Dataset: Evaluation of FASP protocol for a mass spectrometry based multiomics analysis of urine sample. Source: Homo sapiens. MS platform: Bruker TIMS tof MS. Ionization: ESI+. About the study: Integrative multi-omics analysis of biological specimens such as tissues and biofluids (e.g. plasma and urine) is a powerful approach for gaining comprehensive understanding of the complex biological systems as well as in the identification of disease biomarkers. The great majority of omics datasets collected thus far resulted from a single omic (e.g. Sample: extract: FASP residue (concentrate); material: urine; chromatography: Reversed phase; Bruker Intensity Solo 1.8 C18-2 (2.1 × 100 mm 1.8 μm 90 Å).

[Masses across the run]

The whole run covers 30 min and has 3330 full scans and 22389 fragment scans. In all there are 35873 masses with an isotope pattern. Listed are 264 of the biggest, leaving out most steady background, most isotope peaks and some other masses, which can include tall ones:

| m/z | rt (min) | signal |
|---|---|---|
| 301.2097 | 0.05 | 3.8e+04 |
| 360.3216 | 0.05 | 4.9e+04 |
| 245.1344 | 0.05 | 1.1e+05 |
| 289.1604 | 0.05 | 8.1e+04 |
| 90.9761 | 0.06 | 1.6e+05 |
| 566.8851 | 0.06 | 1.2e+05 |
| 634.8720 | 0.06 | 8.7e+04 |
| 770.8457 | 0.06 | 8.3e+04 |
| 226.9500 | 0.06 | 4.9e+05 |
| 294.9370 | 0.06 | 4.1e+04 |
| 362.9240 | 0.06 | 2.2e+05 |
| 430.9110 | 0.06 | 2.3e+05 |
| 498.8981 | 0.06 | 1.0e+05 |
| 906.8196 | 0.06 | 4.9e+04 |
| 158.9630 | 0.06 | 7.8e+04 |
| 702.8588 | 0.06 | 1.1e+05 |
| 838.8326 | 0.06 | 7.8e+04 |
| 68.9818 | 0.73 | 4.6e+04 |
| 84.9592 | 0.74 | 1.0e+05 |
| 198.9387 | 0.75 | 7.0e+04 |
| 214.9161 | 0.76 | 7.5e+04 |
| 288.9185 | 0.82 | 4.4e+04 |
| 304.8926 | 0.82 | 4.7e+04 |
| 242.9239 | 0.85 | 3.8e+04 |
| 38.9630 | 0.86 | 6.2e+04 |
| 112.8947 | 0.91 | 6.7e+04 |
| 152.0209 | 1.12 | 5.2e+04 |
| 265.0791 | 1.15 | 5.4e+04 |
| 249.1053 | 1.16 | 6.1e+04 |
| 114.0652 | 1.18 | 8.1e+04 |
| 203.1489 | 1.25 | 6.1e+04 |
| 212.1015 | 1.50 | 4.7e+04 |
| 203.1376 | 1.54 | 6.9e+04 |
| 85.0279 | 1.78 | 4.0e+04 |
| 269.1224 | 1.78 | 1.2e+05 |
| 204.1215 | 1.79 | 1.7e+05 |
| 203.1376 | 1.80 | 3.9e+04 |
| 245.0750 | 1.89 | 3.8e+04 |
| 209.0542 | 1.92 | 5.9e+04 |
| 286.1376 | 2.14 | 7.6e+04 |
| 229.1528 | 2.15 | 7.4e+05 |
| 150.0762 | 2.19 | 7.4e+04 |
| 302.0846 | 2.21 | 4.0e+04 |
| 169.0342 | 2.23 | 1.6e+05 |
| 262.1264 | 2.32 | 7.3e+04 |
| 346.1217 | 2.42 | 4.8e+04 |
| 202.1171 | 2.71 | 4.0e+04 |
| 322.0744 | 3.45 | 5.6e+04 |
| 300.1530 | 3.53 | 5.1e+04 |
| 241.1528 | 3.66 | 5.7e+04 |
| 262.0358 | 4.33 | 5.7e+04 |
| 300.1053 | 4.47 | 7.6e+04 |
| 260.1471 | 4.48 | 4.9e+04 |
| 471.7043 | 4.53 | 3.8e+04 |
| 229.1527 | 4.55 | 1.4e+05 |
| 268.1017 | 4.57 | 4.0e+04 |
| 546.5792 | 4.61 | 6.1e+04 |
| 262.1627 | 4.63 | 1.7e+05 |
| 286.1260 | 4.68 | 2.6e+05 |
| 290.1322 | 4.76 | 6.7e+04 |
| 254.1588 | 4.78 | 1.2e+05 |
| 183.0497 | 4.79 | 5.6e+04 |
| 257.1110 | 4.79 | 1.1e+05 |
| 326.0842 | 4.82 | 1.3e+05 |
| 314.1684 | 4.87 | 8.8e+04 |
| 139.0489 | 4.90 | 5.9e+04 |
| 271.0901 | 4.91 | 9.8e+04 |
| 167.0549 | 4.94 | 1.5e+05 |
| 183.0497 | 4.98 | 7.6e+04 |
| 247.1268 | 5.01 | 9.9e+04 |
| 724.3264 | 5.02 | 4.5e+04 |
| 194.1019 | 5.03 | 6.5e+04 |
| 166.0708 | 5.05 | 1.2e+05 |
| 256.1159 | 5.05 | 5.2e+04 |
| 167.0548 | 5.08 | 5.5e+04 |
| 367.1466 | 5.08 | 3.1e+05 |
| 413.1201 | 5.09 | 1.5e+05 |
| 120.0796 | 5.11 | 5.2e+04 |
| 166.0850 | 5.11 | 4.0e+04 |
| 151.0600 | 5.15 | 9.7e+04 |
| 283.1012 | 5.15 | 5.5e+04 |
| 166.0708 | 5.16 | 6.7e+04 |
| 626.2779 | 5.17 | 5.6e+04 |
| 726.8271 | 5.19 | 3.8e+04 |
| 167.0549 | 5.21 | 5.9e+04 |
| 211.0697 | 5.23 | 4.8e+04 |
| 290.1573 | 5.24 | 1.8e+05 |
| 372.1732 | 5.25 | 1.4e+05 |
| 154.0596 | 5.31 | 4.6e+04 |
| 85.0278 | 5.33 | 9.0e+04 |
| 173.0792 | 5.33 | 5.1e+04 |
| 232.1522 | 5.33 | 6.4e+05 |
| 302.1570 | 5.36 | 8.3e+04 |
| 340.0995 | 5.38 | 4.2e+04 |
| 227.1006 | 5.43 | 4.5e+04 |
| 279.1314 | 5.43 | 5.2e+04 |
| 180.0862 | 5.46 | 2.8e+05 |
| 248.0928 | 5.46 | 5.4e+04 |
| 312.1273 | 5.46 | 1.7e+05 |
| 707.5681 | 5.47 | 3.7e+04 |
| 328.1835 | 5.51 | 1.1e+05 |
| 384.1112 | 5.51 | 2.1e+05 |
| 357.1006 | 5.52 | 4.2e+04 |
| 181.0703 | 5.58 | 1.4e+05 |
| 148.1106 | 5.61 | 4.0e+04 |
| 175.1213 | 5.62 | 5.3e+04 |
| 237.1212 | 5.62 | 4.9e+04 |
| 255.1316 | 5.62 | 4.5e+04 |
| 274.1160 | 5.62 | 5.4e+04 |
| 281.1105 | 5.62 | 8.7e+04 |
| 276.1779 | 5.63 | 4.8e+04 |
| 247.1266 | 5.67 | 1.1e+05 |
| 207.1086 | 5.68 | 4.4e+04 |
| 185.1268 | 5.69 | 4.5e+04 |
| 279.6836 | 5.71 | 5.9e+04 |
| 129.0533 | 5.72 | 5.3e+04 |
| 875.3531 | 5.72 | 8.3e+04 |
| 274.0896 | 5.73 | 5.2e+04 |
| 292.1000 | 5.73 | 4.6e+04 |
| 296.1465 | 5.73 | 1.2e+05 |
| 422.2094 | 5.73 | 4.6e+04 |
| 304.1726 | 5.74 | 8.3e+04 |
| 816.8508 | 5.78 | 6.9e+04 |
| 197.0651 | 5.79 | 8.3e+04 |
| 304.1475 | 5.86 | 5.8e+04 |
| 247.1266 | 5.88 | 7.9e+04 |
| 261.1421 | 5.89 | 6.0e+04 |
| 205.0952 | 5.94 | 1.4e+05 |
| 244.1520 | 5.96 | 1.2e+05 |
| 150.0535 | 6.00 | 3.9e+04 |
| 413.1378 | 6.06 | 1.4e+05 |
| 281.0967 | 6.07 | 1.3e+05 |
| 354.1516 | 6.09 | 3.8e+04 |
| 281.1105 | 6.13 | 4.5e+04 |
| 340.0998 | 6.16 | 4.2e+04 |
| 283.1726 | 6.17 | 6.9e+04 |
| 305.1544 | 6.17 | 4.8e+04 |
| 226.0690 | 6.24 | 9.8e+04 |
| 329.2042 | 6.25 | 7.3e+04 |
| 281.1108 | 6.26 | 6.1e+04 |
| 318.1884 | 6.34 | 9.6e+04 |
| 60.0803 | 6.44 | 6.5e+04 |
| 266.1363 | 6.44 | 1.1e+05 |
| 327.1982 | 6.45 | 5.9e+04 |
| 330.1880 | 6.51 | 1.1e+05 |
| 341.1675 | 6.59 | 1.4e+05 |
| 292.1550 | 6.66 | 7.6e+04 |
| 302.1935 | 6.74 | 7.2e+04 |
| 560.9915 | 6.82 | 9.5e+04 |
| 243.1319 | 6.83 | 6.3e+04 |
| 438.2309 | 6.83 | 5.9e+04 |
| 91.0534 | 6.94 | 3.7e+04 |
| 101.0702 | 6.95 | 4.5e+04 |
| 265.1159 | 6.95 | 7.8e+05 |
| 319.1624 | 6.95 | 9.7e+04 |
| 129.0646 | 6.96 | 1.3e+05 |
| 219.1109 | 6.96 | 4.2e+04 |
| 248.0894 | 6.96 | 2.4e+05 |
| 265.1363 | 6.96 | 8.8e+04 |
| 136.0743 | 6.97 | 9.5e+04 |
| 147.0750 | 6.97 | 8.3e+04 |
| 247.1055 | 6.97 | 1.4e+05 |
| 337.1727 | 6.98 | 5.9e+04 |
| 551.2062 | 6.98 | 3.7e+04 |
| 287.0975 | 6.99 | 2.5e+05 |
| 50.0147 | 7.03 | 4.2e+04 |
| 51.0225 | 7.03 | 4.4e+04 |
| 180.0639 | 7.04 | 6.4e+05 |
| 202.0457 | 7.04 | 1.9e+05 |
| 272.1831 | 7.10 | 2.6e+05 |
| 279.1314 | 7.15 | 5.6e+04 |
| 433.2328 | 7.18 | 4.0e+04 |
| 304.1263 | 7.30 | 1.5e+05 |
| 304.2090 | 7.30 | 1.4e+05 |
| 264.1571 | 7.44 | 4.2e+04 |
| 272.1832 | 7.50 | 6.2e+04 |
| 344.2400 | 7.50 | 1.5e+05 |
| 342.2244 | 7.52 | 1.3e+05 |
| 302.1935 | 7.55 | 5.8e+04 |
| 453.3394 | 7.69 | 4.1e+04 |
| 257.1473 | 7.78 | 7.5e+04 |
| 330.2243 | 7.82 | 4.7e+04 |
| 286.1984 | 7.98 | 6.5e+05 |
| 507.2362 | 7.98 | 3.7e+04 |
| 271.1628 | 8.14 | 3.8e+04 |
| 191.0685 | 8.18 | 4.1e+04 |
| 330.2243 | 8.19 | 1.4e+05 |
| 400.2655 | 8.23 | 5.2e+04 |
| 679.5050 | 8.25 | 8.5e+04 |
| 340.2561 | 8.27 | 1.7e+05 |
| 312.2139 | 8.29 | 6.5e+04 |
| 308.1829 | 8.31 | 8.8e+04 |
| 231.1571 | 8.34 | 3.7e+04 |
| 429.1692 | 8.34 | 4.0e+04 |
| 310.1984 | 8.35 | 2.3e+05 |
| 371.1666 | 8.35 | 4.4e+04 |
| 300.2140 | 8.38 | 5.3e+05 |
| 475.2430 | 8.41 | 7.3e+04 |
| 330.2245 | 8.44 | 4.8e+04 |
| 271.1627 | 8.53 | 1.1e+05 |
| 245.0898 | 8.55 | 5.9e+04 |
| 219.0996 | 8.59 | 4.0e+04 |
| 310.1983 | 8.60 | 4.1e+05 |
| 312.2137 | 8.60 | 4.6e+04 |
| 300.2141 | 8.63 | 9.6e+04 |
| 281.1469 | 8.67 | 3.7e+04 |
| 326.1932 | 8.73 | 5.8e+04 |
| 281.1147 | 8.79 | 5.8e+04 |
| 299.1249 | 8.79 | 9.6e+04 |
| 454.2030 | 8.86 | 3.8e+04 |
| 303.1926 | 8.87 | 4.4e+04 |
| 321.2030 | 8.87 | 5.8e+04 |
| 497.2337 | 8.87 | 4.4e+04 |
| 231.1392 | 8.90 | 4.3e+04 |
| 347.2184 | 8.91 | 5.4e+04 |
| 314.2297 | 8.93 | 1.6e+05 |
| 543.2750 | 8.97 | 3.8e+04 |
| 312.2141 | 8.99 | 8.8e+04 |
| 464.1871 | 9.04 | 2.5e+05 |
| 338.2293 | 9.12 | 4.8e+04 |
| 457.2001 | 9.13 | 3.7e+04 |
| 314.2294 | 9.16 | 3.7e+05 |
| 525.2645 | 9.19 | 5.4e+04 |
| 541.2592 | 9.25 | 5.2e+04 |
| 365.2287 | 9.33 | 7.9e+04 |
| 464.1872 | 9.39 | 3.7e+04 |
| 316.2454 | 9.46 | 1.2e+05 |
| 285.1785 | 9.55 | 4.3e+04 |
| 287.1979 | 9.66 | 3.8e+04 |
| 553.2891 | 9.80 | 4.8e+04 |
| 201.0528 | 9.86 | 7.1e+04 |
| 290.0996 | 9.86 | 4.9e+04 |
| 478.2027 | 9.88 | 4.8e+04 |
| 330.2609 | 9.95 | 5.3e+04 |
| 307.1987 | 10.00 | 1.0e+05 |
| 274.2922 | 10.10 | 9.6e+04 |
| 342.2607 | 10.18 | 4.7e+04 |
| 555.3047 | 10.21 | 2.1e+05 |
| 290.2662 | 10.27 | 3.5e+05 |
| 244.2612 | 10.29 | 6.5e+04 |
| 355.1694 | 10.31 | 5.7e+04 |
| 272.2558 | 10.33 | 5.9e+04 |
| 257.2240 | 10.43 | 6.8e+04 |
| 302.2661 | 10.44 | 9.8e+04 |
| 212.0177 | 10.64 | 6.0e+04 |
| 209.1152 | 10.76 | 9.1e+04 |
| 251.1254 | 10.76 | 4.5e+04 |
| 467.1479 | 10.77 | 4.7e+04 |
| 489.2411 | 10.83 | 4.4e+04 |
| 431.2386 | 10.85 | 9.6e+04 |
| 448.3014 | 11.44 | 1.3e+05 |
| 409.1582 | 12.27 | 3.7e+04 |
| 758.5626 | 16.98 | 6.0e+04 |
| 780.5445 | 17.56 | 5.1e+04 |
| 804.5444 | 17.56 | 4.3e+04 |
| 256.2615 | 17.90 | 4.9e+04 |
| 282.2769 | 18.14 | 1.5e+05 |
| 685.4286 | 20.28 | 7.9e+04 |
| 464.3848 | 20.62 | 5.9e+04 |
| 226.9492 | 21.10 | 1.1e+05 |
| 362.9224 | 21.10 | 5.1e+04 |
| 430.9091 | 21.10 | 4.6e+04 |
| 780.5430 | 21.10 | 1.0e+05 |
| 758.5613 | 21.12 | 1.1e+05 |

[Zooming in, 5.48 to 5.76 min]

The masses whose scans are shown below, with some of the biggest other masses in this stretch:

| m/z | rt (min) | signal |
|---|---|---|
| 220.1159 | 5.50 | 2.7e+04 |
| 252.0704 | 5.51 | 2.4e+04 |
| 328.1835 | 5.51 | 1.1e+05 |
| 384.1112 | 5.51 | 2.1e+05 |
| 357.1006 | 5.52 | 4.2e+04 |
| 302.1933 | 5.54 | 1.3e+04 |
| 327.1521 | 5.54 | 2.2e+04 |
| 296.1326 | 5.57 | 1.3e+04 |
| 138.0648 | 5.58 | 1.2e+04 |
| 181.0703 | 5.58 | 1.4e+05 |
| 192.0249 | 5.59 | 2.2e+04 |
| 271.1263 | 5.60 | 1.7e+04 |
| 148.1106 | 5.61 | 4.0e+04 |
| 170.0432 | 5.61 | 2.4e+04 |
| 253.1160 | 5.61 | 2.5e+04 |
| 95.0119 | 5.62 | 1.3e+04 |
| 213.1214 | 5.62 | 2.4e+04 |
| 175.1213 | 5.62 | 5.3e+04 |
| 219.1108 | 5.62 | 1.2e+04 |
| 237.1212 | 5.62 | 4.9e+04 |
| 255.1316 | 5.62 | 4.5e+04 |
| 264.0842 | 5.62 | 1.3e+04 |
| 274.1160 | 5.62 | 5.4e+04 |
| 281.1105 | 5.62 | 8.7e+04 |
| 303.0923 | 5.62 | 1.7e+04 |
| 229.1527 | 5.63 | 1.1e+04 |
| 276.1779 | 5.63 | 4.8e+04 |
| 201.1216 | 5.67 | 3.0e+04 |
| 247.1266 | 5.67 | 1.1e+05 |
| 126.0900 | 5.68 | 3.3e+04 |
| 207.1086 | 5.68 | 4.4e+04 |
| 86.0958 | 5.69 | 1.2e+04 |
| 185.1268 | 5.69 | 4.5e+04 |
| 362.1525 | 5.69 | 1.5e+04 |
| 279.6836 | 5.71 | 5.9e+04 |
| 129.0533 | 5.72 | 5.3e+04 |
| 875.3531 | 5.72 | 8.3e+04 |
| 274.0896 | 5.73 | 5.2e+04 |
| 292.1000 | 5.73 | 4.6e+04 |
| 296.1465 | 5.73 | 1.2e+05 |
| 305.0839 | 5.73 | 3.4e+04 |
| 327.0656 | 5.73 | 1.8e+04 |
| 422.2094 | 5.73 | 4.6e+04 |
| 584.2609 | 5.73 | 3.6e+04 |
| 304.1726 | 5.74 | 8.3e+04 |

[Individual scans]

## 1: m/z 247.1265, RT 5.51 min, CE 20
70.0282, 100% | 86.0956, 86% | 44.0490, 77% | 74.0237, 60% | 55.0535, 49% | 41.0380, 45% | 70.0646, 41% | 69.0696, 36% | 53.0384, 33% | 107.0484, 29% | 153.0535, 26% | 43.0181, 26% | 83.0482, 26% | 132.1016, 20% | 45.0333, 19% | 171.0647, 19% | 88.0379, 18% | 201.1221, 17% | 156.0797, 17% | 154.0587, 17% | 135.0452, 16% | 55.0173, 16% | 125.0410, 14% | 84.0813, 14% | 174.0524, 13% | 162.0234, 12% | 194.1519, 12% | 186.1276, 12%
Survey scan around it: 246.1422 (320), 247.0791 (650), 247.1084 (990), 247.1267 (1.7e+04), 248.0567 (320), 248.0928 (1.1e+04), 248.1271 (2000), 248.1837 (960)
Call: Best ion formula, uncertain: C10H19N2O5+. (p = 0.80).
Peak formulas, by exact mass:
41.0380: C3H5+
43.0181: C2H3O+
44.0490: C2H6N+
45.0333: C2H5O+
53.0384: C4H5+ loss of C6H14N2O5
55.0173: C3H3O+ loss of C7H16N2O4
55.0535: C4H7+ loss of C6H12N2O5
69.0696: C5H9+ loss of C5H10N2O5
70.0282: C3H4NO+ loss of C7H15NO4
70.0646: C4H8N+ loss of C6H11NO5
74.0237: C2H4NO2+ loss of C8H15NO3
83.0482: C5H7O+ loss of C5H12N2O4
86.0956: C5H12N+ loss of C5H7NO5
88.0379: C3H6NO2+ loss of C7H13NO3
107.0484: C7H7O+
132.1016: C6H14NO2+ loss of C4H5NO3
153.0535: C8H9O3+
171.0647: C8H11O4+ loss of C2H8N2O
201.1221: C9H17N2O3+ loss of CH2O2

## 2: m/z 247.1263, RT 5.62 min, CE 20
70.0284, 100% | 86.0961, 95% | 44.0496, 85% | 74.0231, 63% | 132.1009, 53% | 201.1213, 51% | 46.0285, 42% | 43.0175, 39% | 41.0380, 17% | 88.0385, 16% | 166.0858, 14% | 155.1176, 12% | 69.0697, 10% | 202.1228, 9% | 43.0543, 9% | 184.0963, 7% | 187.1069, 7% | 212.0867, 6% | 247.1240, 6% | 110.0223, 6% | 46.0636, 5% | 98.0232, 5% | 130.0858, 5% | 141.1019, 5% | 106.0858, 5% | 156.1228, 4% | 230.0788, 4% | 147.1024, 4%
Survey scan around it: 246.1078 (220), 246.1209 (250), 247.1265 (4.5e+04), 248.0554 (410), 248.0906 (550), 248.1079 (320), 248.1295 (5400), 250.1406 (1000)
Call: The ion is C10H19N2O5+. (p = 1.00).
Peak formulas, by exact mass:
41.0380: C3H5+
43.0175: C2H3O+
43.0543: C3H7+
44.0496: C2H6N+
46.0285: CH4NO+
69.0697: C5H9+ loss of C5H10N2O5
70.0284: C3H4NO+ loss of C7H15NO4
74.0231: C2H4NO2+ loss of C8H15NO3
86.0961: C5H12N+ loss of C5H7NO5
88.0385: C3H6NO2+ loss of C7H13NO3
98.0232: C4H4NO2+ loss of C6H15NO3
106.0858: C4H12NO2+ loss of C6H7NO3
110.0223: C5H4NO2+
130.0858: C6H12NO2+ loss of C4H7NO3
132.1009: C6H14NO2+ loss of C4H5NO3
141.1019: C7H13N2O+ loss of C3H6O4
155.1176: C8H15N2O+ loss of C2H4O4
166.0858: C9H12NO2+
184.0963: C9H14NO3+ loss of CH5NO2
187.1069: C8H15N2O3+ loss of C2H4O2
201.1213: C9H17N2O3+ loss of CH2O2

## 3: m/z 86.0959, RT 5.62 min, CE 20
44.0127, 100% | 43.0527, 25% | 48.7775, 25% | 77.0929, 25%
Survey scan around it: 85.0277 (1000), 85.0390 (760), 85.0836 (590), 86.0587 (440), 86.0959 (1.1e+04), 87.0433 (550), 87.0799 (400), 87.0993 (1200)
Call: The ion is C5H12N+. A better scan would help confirm this. Much of the strong signal is not assigned to this ion.

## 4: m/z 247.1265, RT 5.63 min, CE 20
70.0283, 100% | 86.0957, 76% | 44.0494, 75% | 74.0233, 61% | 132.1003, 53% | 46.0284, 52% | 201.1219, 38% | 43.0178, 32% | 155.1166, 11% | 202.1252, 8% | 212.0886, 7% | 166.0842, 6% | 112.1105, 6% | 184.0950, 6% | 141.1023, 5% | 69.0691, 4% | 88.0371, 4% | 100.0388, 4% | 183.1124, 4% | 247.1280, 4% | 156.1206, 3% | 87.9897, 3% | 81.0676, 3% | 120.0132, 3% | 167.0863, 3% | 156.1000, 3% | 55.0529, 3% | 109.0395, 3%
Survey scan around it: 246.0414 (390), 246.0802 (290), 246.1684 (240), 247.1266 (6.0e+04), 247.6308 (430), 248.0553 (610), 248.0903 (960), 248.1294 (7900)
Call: The ion is C10H19N2O5+. (p = 1.00).
Peak formulas, by exact mass:
43.0178: C2H3O+
44.0494: C2H6N+
46.0284: CH4NO+
69.0691: C5H9+ loss of C5H10N2O5
70.0283: C3H4NO+ loss of C7H15NO4
74.0233: C2H4NO2+ loss of C8H15NO3
86.0957: C5H12N+ loss of C5H7NO5
112.1105: C7H14N+ loss of C3H5NO5
132.1003: C6H14NO2+ loss of C4H5NO3
155.1166: C8H15N2O+ loss of C2H4O4
166.0842: C9H12NO2+
184.0950: C9H14NO3+ loss of CH5NO2
201.1219: C9H17N2O3+ loss of CH2O2
247.1280: C10H19N2O5+ (precursor)

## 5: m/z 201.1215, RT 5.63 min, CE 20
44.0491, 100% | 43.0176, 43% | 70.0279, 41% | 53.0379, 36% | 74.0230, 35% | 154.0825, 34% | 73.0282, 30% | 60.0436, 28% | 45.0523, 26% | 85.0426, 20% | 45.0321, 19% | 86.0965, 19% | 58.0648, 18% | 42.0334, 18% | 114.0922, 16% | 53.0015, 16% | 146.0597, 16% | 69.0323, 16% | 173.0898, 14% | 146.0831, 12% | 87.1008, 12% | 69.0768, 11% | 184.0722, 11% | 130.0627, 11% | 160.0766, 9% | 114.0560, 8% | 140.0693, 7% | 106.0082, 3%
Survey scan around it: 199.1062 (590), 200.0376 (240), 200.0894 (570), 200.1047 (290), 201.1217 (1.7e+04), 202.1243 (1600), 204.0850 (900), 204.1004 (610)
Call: Comes out with scan 1, which has this ion among its fragments, so it may be a piece formed before the scan. From this scan alone: Best ion formula, uncertain: C9H17N2O3+. (p = 0.87).
Peak formulas, by exact mass:
42.0334: C2H4N+ loss of C7H13NO3
43.0176: C2H3O+ loss of C7H14N2O2
44.0491: C2H6N+ loss of C7H11NO3
53.0015: C3HO+ loss of C6H16N2O2
53.0379: C4H5+ loss of C5H12N2O3
58.0648: C3H8N+ loss of C6H9NO3
60.0436: C2H6NO+ loss of C7H11NO2
69.0323: C4H5O+ loss of C5H12N2O2
70.0279: C3H4NO+ loss of C6H13NO2
73.0282: C3H5O2+ loss of C6H12N2O
74.0230: C2H4NO2+ loss of C7H13NO
86.0965: C5H12N+ loss of C4H5NO3
140.0693: C7H10NO2+ loss of C2H7NO
146.0831: C9H10N2+•

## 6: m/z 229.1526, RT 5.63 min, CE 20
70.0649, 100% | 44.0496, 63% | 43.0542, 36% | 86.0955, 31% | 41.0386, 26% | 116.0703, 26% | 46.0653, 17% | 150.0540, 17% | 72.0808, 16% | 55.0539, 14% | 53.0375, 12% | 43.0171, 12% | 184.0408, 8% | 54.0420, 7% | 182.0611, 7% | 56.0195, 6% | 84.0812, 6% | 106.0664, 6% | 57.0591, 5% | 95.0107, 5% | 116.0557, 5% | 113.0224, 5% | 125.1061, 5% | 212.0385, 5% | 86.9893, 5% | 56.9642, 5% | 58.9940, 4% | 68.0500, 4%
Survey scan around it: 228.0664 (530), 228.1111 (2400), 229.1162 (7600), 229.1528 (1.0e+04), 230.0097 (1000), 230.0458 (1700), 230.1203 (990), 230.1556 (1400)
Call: Likely formula C11H20N2O3 ([M+H]+, ion C11H21N2O3+). (p = 0.94).
Peak formulas, by exact mass:
41.0386: C3H5+ loss of C8H16N2O3
43.0171: C2H3O+ loss of C9H18N2O2
43.0542: C3H7+ loss of C8H14N2O3
44.0496: C2H6N+ loss of C9H15NO3
46.0653: C2H8N+ loss of C9H13NO3
53.0375: C4H5+ loss of C7H16N2O3
55.0539: C4H7+ loss of C7H14N2O3
70.0649: C4H8N+ loss of C7H13NO3
72.0808: C4H10N+ loss of C7H11NO3
86.0955: C5H12N+ loss of C6H9NO3
113.0224: C5H5O3+ loss of C6H16N2
116.0703: C5H10NO2+ loss of C6H11NO
125.1061: C7H13N2+ loss of C4H8O3
Chance of each structure for C11H20N2O3 [M+H]+:
Leucylproline, CC(C)CC(N)C(=O)N1CCCC1C(=O)O (0.20)
not listed (0.80)

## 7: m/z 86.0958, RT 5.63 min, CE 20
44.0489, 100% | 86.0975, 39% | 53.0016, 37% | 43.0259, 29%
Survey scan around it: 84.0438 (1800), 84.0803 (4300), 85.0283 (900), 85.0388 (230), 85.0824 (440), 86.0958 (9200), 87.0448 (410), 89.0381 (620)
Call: Best ion formula, uncertain: C5H12N+. A better scan would help confirm this. (p = 0.89).
Peak formulas, by exact mass:
44.0489: C2H6N+ loss of C3H6
Chance of each structure for C5H11N [M+H]+:
Piperidine, C1CCNCC1 (0.30)
not listed (0.70)

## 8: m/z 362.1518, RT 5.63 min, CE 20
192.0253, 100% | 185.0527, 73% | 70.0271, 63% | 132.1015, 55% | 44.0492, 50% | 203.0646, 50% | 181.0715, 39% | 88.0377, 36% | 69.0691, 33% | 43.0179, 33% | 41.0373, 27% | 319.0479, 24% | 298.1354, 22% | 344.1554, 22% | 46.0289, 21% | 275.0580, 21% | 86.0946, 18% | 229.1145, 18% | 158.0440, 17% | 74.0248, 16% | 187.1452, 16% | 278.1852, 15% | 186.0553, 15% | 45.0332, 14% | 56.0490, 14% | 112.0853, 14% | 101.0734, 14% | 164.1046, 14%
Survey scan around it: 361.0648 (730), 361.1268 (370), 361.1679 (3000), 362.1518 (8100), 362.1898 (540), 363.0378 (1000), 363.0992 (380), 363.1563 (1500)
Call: Best ion formula, uncertain: C14H24N3O8+. A better scan would help confirm this. (p = 0.78).
Peak formulas, by exact mass:
41.0373: C3H5+
43.0179: C2H3O+
44.0492: C2H6N+
45.0332: C2H5O+
46.0289: CH4NO+
56.0490: C3H6N+
69.0691: C5H9+
88.0377: C3H6NO2+
112.0853: C5H10N3+
132.1015: C6H14NO2+
158.0440: C6H8NO4+
181.0715: C9H11NO3+•
203.0646: C7H11N2O5+ loss of C7H13NO3
Chance of each structure for C14H23N3O8 [M+H]+:
Asp-Asp-Leu, CC(C)CC(NC(=O)C(CC(=O)O)NC(=O)C(N)CC(=O)O)C(=O)O (0.13)
Asp-Asp-Ile, CCC(C)C(NC(=O)C(CC(=O)O)NC(=O)C(N)CC(=O)O)C(=O)O (0.12)
not listed (0.75)

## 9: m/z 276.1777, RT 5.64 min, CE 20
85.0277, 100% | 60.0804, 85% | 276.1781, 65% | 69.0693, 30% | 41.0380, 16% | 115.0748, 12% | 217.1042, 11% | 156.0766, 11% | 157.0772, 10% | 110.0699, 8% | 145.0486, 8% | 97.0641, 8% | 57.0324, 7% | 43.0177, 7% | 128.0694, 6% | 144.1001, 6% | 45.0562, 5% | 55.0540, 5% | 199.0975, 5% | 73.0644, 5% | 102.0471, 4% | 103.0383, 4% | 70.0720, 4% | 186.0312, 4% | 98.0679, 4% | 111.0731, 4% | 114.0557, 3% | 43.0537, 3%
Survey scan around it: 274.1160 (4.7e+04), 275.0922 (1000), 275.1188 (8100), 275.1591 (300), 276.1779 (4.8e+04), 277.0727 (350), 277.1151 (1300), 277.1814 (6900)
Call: Lipid: CAR 6:0;O (C13H25NO5, [M+H]+).
Peak formulas, by exact mass:
41.0380: C3H5+
43.0177: C2H3O+
55.0540: C4H7+
57.0324: C3H5O+
60.0804: C3H10N+
69.0693: C5H9+
73.0644: C4H9O+
85.0277: C4H5O2+ loss of C9H21NO3
97.0641: C6H9O+ loss of C7H17NO4
103.0383: C4H7O3+ loss of C9H19NO2
115.0748: C6H11O2+ loss of C7H15NO3
128.0694: C6H10NO2+ loss of C7H16O3
144.1001: C7H14NO2+ loss of C6H12O3
145.0486: C6H9O4+ loss of C7H17NO
276.1781: C13H26NO5+ (precursor)

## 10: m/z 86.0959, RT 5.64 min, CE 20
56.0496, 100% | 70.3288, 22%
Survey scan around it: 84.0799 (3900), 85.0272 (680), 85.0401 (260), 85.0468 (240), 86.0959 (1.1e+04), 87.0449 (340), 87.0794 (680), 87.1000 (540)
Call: Likely formula C5H11N ([M+H]+, ion C5H12N+). A better scan would help confirm this. (p = 0.82).
Peak formulas, by exact mass:
56.0496: C3H6N+ loss of C2H6
Chance of each structure for C5H11N [M+H]+:
1-propylaziridine, CCCN1CC1 (0.05)
3-methylbutan-1-imine, CC(C)CC=N (0.04)
pentan-2-imine, CCCC(C)=N (0.04)
not listed (0.87)

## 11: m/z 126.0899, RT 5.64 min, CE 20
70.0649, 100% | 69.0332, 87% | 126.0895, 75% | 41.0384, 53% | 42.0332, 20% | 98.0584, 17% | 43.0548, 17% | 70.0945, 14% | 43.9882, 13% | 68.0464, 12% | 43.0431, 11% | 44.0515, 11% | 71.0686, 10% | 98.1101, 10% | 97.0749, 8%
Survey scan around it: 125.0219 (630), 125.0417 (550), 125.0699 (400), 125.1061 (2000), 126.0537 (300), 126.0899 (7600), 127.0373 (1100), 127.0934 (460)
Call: The ion is C7H12NO+. Possibly formed in the source. (p = 0.97).
Peak formulas, by exact mass:
41.0384: C3H5+ loss of C4H7NO
42.0332: C2H4N+ loss of C5H8O
43.0548: C3H7+ loss of C4H5NO
69.0332: C4H5O+ loss of C3H7N
70.0649: C4H8N+ loss of C3H4O
98.0584: C5H8NO+ loss of C2H4
126.0895: C7H12NO+ (precursor)

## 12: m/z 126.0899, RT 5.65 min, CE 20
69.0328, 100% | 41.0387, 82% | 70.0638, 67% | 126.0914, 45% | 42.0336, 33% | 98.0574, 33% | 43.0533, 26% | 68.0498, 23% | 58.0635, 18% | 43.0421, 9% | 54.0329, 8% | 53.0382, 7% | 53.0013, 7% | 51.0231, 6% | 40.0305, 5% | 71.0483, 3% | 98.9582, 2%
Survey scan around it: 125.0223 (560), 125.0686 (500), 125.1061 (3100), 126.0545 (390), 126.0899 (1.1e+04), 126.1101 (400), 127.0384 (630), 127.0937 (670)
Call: The ion is C7H12NO+. Possibly formed in the source. (p = 0.97).
Peak formulas, by exact mass:
41.0387: C3H5+ loss of C4H7NO
42.0336: C2H4N+ loss of C5H8O
43.0533: C3H7+ loss of C4H5NO
51.0231: C4H3+ loss of C3H9NO
53.0013: C3HO+ loss of C4H11N
53.0382: C4H5+ loss of C3H7NO
54.0329: C3H4N+ loss of C4H8O
68.0498: C4H6N+ loss of C3H6O
69.0328: C4H5O+ loss of C3H7N
70.0638: C4H8N+ loss of C3H4O
126.0914: C7H12NO+ (precursor)

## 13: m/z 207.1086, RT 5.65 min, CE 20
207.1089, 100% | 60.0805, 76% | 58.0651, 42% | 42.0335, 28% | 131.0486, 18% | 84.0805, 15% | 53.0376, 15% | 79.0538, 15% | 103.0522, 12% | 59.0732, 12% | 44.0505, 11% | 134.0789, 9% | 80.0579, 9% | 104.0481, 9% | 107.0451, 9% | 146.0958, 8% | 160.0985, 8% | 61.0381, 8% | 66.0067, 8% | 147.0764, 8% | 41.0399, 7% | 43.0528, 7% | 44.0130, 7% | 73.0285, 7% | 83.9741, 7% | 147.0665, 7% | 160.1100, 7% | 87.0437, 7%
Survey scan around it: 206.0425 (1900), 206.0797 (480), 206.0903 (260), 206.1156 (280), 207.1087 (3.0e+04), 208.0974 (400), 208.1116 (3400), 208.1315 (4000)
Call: [M+Na]+ of C9H16N2O2; best candidate, uncertain: N-[3-(2-oxopyrrolidin-1-yl)propyl]acetamide, CC(=O)NCCCN1CCCC1=O. Another ion of the same compound would help confirm this. (p = 0.58).
Peak formulas, by exact mass:
42.0335: C2H4N+ loss of C7H12NNaO2
44.0130: CH2NO+ loss of C8H14NNaO
53.0376: C4H5+ loss of C5H11N2NaO2
58.0651: C3H8N+ loss of C6H8NNaO2
60.0805: C3H10N+ loss of C6H6NNaO2
73.0285: C3H5O2+ loss of C6H11N2Na
79.0538: C6H7+ loss of C3H9N2NaO2
84.0805: C5H10N+ loss of C4H6NNaO2
87.0437: C4H7O2+ loss of C5H9N2Na
104.0481: C7H6N+
107.0451: C5H8NaO+ loss of C4H8N2O
147.0764: C8H12NaO+ loss of CH4N2O
207.1089: C9H16N2NaO2+ (precursor)

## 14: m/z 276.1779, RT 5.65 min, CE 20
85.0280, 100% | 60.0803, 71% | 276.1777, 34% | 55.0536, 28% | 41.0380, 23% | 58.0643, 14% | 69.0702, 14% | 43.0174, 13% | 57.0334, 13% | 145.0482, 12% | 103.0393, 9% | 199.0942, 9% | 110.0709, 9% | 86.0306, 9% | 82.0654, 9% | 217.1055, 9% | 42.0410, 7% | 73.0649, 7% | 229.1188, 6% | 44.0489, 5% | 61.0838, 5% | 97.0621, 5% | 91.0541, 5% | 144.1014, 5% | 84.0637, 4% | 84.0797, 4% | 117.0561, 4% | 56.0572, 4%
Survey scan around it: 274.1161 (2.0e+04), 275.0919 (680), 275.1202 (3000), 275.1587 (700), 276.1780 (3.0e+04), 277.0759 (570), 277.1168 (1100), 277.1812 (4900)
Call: Fragments are those of a acylcarnitine. Mass fits CAR 6:0;O, C13H25NO5, as [M+H]+.
Peak formulas, by exact mass:
41.0380: C3H5+
43.0174: C2H3O+
44.0489: C2H6N+
55.0536: C4H7+
57.0334: C3H5O+
58.0643: C3H8N+
60.0803: C3H10N+
69.0702: C5H9+
73.0649: C4H9O+
82.0654: C5H8N+ loss of C8H18O5
85.0280: C4H5O2+ loss of C9H21NO3
91.0541: C7H7+
144.1014: C7H14NO2+ loss of C6H12O3
145.0482: C6H9O4+ loss of C7H17NO
199.0942: C10H15O4+
217.1055: C10H17O5+ loss of C3H9N
276.1777: C13H26NO5+ (precursor)

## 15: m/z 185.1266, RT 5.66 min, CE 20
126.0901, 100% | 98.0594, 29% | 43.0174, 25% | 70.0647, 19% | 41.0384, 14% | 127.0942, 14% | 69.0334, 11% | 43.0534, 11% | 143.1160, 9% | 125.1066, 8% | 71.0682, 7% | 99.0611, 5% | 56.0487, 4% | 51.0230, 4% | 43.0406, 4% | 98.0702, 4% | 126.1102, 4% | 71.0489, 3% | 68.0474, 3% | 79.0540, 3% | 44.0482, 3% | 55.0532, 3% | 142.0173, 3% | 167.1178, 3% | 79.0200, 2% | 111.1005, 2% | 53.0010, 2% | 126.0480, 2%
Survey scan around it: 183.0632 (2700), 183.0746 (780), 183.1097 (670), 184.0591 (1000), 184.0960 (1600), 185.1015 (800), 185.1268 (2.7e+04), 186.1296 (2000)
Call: Appears at about the same time as scan 13, and together they fit one molecule, C9H16N2O2, as [M+Na]+ there and [M+H]+ here. That would make the ion C9H17N2O2+.
Peak formulas, by exact mass:
41.0384: C3H5+ loss of C6H12N2O2
43.0174: C2H3O+ loss of C7H14N2O
43.0534: C3H7+ loss of C6H10N2O2
56.0487: C3H6N+ loss of C6H11NO2
69.0334: C4H5O+ loss of C5H12N2O
70.0647: C4H8N+ loss of C5H9NO2
98.0594: C5H8NO+ loss of C4H9NO
125.1066: C7H13N2+ loss of C2H4O2
126.0901: C7H12NO+ loss of C2H5NO
143.1160: C7H15N2O+ loss of C2H2O

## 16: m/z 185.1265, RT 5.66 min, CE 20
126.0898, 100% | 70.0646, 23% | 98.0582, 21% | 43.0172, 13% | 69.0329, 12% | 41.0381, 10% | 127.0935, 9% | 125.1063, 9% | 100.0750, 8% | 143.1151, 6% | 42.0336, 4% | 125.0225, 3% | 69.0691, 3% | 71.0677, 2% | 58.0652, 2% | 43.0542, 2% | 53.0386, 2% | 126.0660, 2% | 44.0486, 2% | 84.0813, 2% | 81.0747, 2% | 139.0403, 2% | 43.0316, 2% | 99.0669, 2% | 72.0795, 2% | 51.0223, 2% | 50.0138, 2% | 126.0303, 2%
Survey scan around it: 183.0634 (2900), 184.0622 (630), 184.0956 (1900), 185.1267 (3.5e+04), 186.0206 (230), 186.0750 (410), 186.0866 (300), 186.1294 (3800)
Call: Elutes with scan 13, and the two masses fit one molecule, C9H16N2O2, as [M+Na]+ there and [M+H]+ here. [M+H]+ of C9H16N2O2; best candidate, uncertain: N-[3-(2-oxopyrrolidin-1-yl)propyl]acetamide, CC(=O)NCCCN1CCCC1=O. (p = 0.62).
Peak formulas, by exact mass:
41.0381: C3H5+ loss of C6H12N2O2
42.0336: C2H4N+ loss of C7H13NO2
43.0172: C2H3O+ loss of C7H14N2O
69.0329: C4H5O+ loss of C5H12N2O
70.0646: C4H8N+ loss of C5H9NO2
100.0750: C5H10NO+ loss of C4H7NO
125.1063: C7H13N2+ loss of C2H4O2
126.0898: C7H12NO+ loss of C2H5NO
Chance of each structure for C9H16N2O2 [M+H]+:
N-[3-(2-oxopyrrolidin-1-yl)propyl]acetamide, CC(=O)NCCCN1CCCC1=O (0.62)
1-[3-(ethenoxyamino)propyl]pyrrolidin-2-one, C=CONCCCN1CCCC1=O (0.03)
not listed (0.35)

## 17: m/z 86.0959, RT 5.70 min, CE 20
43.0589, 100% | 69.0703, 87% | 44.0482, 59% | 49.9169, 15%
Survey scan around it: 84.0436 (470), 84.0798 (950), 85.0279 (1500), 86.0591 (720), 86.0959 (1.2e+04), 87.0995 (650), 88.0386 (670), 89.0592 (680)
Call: Best ion formula, uncertain: C5H12N+. A better scan would help confirm this. (p = 0.83).
Peak formulas, by exact mass:
44.0482: C2H6N+ loss of C3H6
69.0703: C5H9+ loss of NH3
Chance of each structure for C5H11N [M+H]+:
Piperidine, C1CCNCC1 (0.26)
not listed (0.74)

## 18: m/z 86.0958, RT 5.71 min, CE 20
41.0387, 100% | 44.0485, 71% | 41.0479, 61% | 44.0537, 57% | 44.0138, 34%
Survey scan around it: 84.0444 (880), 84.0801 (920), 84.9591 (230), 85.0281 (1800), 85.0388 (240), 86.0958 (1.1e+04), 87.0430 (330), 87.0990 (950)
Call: The ion is C5H12N+. A better scan would help confirm this. (p = 0.98).
Peak formulas, by exact mass:
41.0387: C3H5+ loss of C2H7N
44.0485: C2H6N+ loss of C3H6
Chance of each structure for C5H11N [M+H]+:
Piperidine, C1CCNCC1 (0.23)
3-methylbut-3-en-2-amine, C=C(C)C(C)N (0.05)
1-methylpyrrolidine, CN1CCCC1 (0.03)
not listed (0.69)

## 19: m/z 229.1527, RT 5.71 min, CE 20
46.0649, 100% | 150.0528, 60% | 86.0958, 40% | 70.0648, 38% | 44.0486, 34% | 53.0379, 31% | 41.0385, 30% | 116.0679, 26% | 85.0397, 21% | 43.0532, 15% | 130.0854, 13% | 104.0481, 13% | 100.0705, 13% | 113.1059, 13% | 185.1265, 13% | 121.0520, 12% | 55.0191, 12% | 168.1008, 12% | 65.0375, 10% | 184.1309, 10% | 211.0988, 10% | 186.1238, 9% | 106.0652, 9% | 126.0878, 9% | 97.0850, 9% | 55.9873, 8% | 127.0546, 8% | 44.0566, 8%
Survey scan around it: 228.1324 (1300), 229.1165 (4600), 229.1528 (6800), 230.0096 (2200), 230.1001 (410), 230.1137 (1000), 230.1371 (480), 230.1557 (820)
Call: Likely formula C11H20N2O3 ([M+H]+, ion C11H21N2O3+). (p = 0.87). Likely class: Carboxylic acids and derivatives. A better scan would help confirm this.
Peak formulas, by exact mass:
41.0385: C3H5+ loss of C8H16N2O3
43.0532: C3H7+ loss of C8H14N2O3
44.0486: C2H6N+ loss of C9H15NO3
46.0649: C2H8N+ loss of C9H13NO3
53.0379: C4H5+ loss of C7H16N2O3
65.0375: C5H5+ loss of C6H16N2O3
70.0648: C4H8N+ loss of C7H13NO3
85.0397: C3H5N2O+ loss of C8H16O2
86.0958: C5H12N+ loss of C6H9NO3
104.0481: C7H6N+
106.0652: C7H8N+
113.1059: C6H13N2+ loss of C5H8O3
121.0520: C7H7NO+•
130.0854: C6H12NO2+ loss of C5H9NO
168.1008: C9H14NO2+ loss of C2H7NO
184.1309: C10H18NO2+ loss of CH3NO
185.1265: C9H17N2O2+ loss of C2H4O
Chance of each structure for C11H20N2O3 [M+H]+:
Leucylproline, CC(C)CC(N)C(=O)N1CCCC1C(=O)O (0.18)
not listed (0.82)

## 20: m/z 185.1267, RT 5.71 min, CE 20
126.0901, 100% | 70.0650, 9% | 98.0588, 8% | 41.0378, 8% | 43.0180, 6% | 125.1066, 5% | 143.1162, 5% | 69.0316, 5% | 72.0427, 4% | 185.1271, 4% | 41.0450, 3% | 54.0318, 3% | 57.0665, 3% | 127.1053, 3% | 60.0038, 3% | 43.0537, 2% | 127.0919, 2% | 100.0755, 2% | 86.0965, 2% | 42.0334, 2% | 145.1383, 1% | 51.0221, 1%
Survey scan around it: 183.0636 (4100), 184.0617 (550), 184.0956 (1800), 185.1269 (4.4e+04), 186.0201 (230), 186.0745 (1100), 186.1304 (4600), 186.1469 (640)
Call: Appears at about the same time as scan 13, and the two masses fit one molecule, C9H16N2O2, as [M+Na]+ there and [M+H]+ here. [M+H]+ of C9H16N2O2; best candidate, uncertain: N-[3-(2-oxopyrrolidin-1-yl)propyl]acetamide, CC(=O)NCCCN1CCCC1=O. (p = 0.62). Likely class: Pyrrolidines.
Peak formulas, by exact mass:
41.0378: C3H5+ loss of C6H12N2O2
43.0180: C2H3O+ loss of C7H14N2O
70.0650: C4H8N+ loss of C5H9NO2
98.0588: C5H8NO+ loss of C4H9NO
125.1066: C7H13N2+ loss of C2H4O2
126.0901: C7H12NO+ loss of C2H5NO
143.1162: C7H15N2O+ loss of C2H2O
185.1271: C9H17N2O2+ (precursor)
Chance of each structure for C9H16N2O2 [M+H]+:
N-[3-(2-oxopyrrolidin-1-yl)propyl]acetamide, CC(=O)NCCCN1CCCC1=O (0.62)
1-[3-(ethenoxyamino)propyl]pyrrolidin-2-one, C=CONCCCN1CCCC1=O (0.03)
not listed (0.35)

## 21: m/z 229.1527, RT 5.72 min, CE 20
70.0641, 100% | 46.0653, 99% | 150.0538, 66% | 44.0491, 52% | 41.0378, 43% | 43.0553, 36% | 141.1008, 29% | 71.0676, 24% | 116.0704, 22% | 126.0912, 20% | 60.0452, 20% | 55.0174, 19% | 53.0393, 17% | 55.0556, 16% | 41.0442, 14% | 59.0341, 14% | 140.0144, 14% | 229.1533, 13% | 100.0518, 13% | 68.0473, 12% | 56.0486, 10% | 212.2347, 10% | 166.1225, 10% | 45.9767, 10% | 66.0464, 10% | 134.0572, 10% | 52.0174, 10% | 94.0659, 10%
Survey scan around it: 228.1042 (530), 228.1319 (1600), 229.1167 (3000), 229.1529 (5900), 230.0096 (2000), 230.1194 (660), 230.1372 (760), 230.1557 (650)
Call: Best ion formula, uncertain: C11H21N2O3+. (p = 0.54). Likely class: Carboxylic acids and derivatives.
Peak formulas, by exact mass:
41.0378: C3H5+ loss of C8H16N2O3
44.0491: C2H6N+ loss of C9H15NO3
46.0653: C2H8N+ loss of C9H13NO3
52.0174: C3H2N+ loss of C8H19NO3
55.0174: C3H3O+ loss of C8H18N2O2
56.0486: C3H6N+ loss of C8H15NO3
70.0641: C4H8N+ loss of C7H13NO3
116.0704: C5H10NO2+ loss of C6H11NO
126.0912: C7H12NO+ loss of C4H9NO2
141.1008: C7H13N2O+ loss of C4H8O2
229.1533: C11H21N2O3+ (precursor)

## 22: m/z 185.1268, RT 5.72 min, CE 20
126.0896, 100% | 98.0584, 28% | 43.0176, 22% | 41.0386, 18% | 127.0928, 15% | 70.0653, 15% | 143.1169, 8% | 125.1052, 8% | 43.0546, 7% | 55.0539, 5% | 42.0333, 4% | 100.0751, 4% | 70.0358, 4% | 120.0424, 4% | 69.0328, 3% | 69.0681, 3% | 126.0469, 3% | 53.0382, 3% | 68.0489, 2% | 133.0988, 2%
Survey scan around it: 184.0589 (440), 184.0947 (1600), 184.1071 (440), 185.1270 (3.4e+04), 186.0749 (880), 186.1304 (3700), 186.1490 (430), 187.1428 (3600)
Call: Comes out with scan 13, and the two masses fit one molecule, C9H16N2O2, as [M+Na]+ there and [M+H]+ here. [M+H]+ of C9H16N2O2; best candidate, uncertain: N-[3-(2-oxopyrrolidin-1-yl)propyl]acetamide, CC(=O)NCCCN1CCCC1=O. (p = 0.63).
Peak formulas, by exact mass:
41.0386: C3H5+ loss of C6H12N2O2
42.0333: C2H4N+ loss of C7H13NO2
43.0176: C2H3O+ loss of C7H14N2O
43.0546: C3H7+ loss of C6H10N2O2
55.0539: C4H7+ loss of C5H10N2O2
70.0653: C4H8N+ loss of C5H9NO2
98.0584: C5H8NO+ loss of C4H9NO
126.0896: C7H12NO+ loss of C2H5NO
143.1169: C7H15N2O+ loss of C2H2O
Chance of each structure for C9H16N2O2 [M+H]+:
N-[3-(2-oxopyrrolidin-1-yl)propyl]acetamide, CC(=O)NCCCN1CCCC1=O (0.63)
1-[3-(ethenoxyamino)propyl]pyrrolidin-2-one, C=CONCCCN1CCCC1=O (0.03)
not listed (0.34)

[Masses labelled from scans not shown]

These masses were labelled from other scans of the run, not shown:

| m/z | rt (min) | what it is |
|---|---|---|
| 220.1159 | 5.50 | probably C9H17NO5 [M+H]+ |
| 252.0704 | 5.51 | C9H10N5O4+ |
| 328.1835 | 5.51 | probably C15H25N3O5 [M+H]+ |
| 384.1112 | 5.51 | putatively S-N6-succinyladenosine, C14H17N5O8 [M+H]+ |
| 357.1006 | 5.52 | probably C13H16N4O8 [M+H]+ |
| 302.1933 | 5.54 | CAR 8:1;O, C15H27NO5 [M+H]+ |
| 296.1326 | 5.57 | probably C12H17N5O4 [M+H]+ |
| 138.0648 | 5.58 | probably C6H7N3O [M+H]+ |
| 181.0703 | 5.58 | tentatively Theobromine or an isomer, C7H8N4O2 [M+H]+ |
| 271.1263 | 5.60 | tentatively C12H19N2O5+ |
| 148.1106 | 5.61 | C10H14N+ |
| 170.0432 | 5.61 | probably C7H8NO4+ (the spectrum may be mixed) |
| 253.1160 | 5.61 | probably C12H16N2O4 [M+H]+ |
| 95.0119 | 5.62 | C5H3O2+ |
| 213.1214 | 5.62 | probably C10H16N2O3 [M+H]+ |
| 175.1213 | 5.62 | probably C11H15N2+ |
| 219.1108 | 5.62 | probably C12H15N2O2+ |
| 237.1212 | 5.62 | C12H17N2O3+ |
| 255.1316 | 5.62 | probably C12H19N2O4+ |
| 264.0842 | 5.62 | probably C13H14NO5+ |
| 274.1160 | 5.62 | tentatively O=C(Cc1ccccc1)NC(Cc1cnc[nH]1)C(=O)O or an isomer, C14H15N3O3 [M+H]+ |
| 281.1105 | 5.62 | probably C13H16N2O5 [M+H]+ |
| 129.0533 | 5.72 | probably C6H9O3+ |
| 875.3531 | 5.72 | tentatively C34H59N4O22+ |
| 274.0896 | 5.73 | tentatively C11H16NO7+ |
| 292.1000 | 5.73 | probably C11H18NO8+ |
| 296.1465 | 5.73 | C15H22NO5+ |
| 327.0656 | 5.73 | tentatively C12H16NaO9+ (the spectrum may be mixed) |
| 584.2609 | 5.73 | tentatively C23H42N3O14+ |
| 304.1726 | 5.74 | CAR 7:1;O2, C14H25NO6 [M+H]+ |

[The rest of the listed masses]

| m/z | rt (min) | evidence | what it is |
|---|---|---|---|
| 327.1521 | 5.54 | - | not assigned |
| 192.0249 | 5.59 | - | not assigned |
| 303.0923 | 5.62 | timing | probably [M+Na]+ of the molecule that gives 281.1105 (C13H16N2O5) |
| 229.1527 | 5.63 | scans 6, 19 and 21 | probably C11H20N2O3 [M+H]+ |
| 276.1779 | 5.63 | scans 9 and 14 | CAR 6:0;O, C13H25NO5 [M+H]+ |
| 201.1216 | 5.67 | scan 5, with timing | C9H17N2O3+, probably an in-source fragment of the molecule that gives 247.1266 (tentatively C10H19N2O5+) |
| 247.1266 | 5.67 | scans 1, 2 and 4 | tentatively C10H19N2O5+ |
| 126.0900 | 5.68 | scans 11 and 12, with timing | C7H12NO+, probably an in-source fragment of the molecule that gives 185.1268 (tentatively N-[3-(2-oxopyrrolidin-1-yl)propyl]acetamide) |
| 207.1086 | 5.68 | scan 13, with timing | probably [M+Na]+ of the molecule that gives 185.1268 (tentatively N-[3-(2-oxopyrrolidin-1-yl)propyl]acetamide) |
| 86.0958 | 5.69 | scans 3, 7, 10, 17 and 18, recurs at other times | probably C5H11N [M+H]+ (perhaps background, or a peak's tail) |
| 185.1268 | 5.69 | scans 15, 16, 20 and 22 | tentatively N-[3-(2-oxopyrrolidin-1-yl)propyl]acetamide, C9H16N2O2 [M+H]+ |
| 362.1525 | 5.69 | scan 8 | tentatively C14H24N3O8+ |
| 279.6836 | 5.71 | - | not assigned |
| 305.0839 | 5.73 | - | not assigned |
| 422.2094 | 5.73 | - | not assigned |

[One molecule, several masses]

- At 5.62 min, 2 masses probably come from one molecule, C13H16N2O5: 281.1105 [M+H]+ and 303.0923 [M+Na]+.
- At 5.69 min, 3 masses probably come from one molecule, tentatively N-[3-(2-oxopyrrolidin-1-yl)propyl]acetamide (C9H16N2O2): 185.1268 [M+H]+, 207.1086 [M+Na]+ and 126.0900 fragment.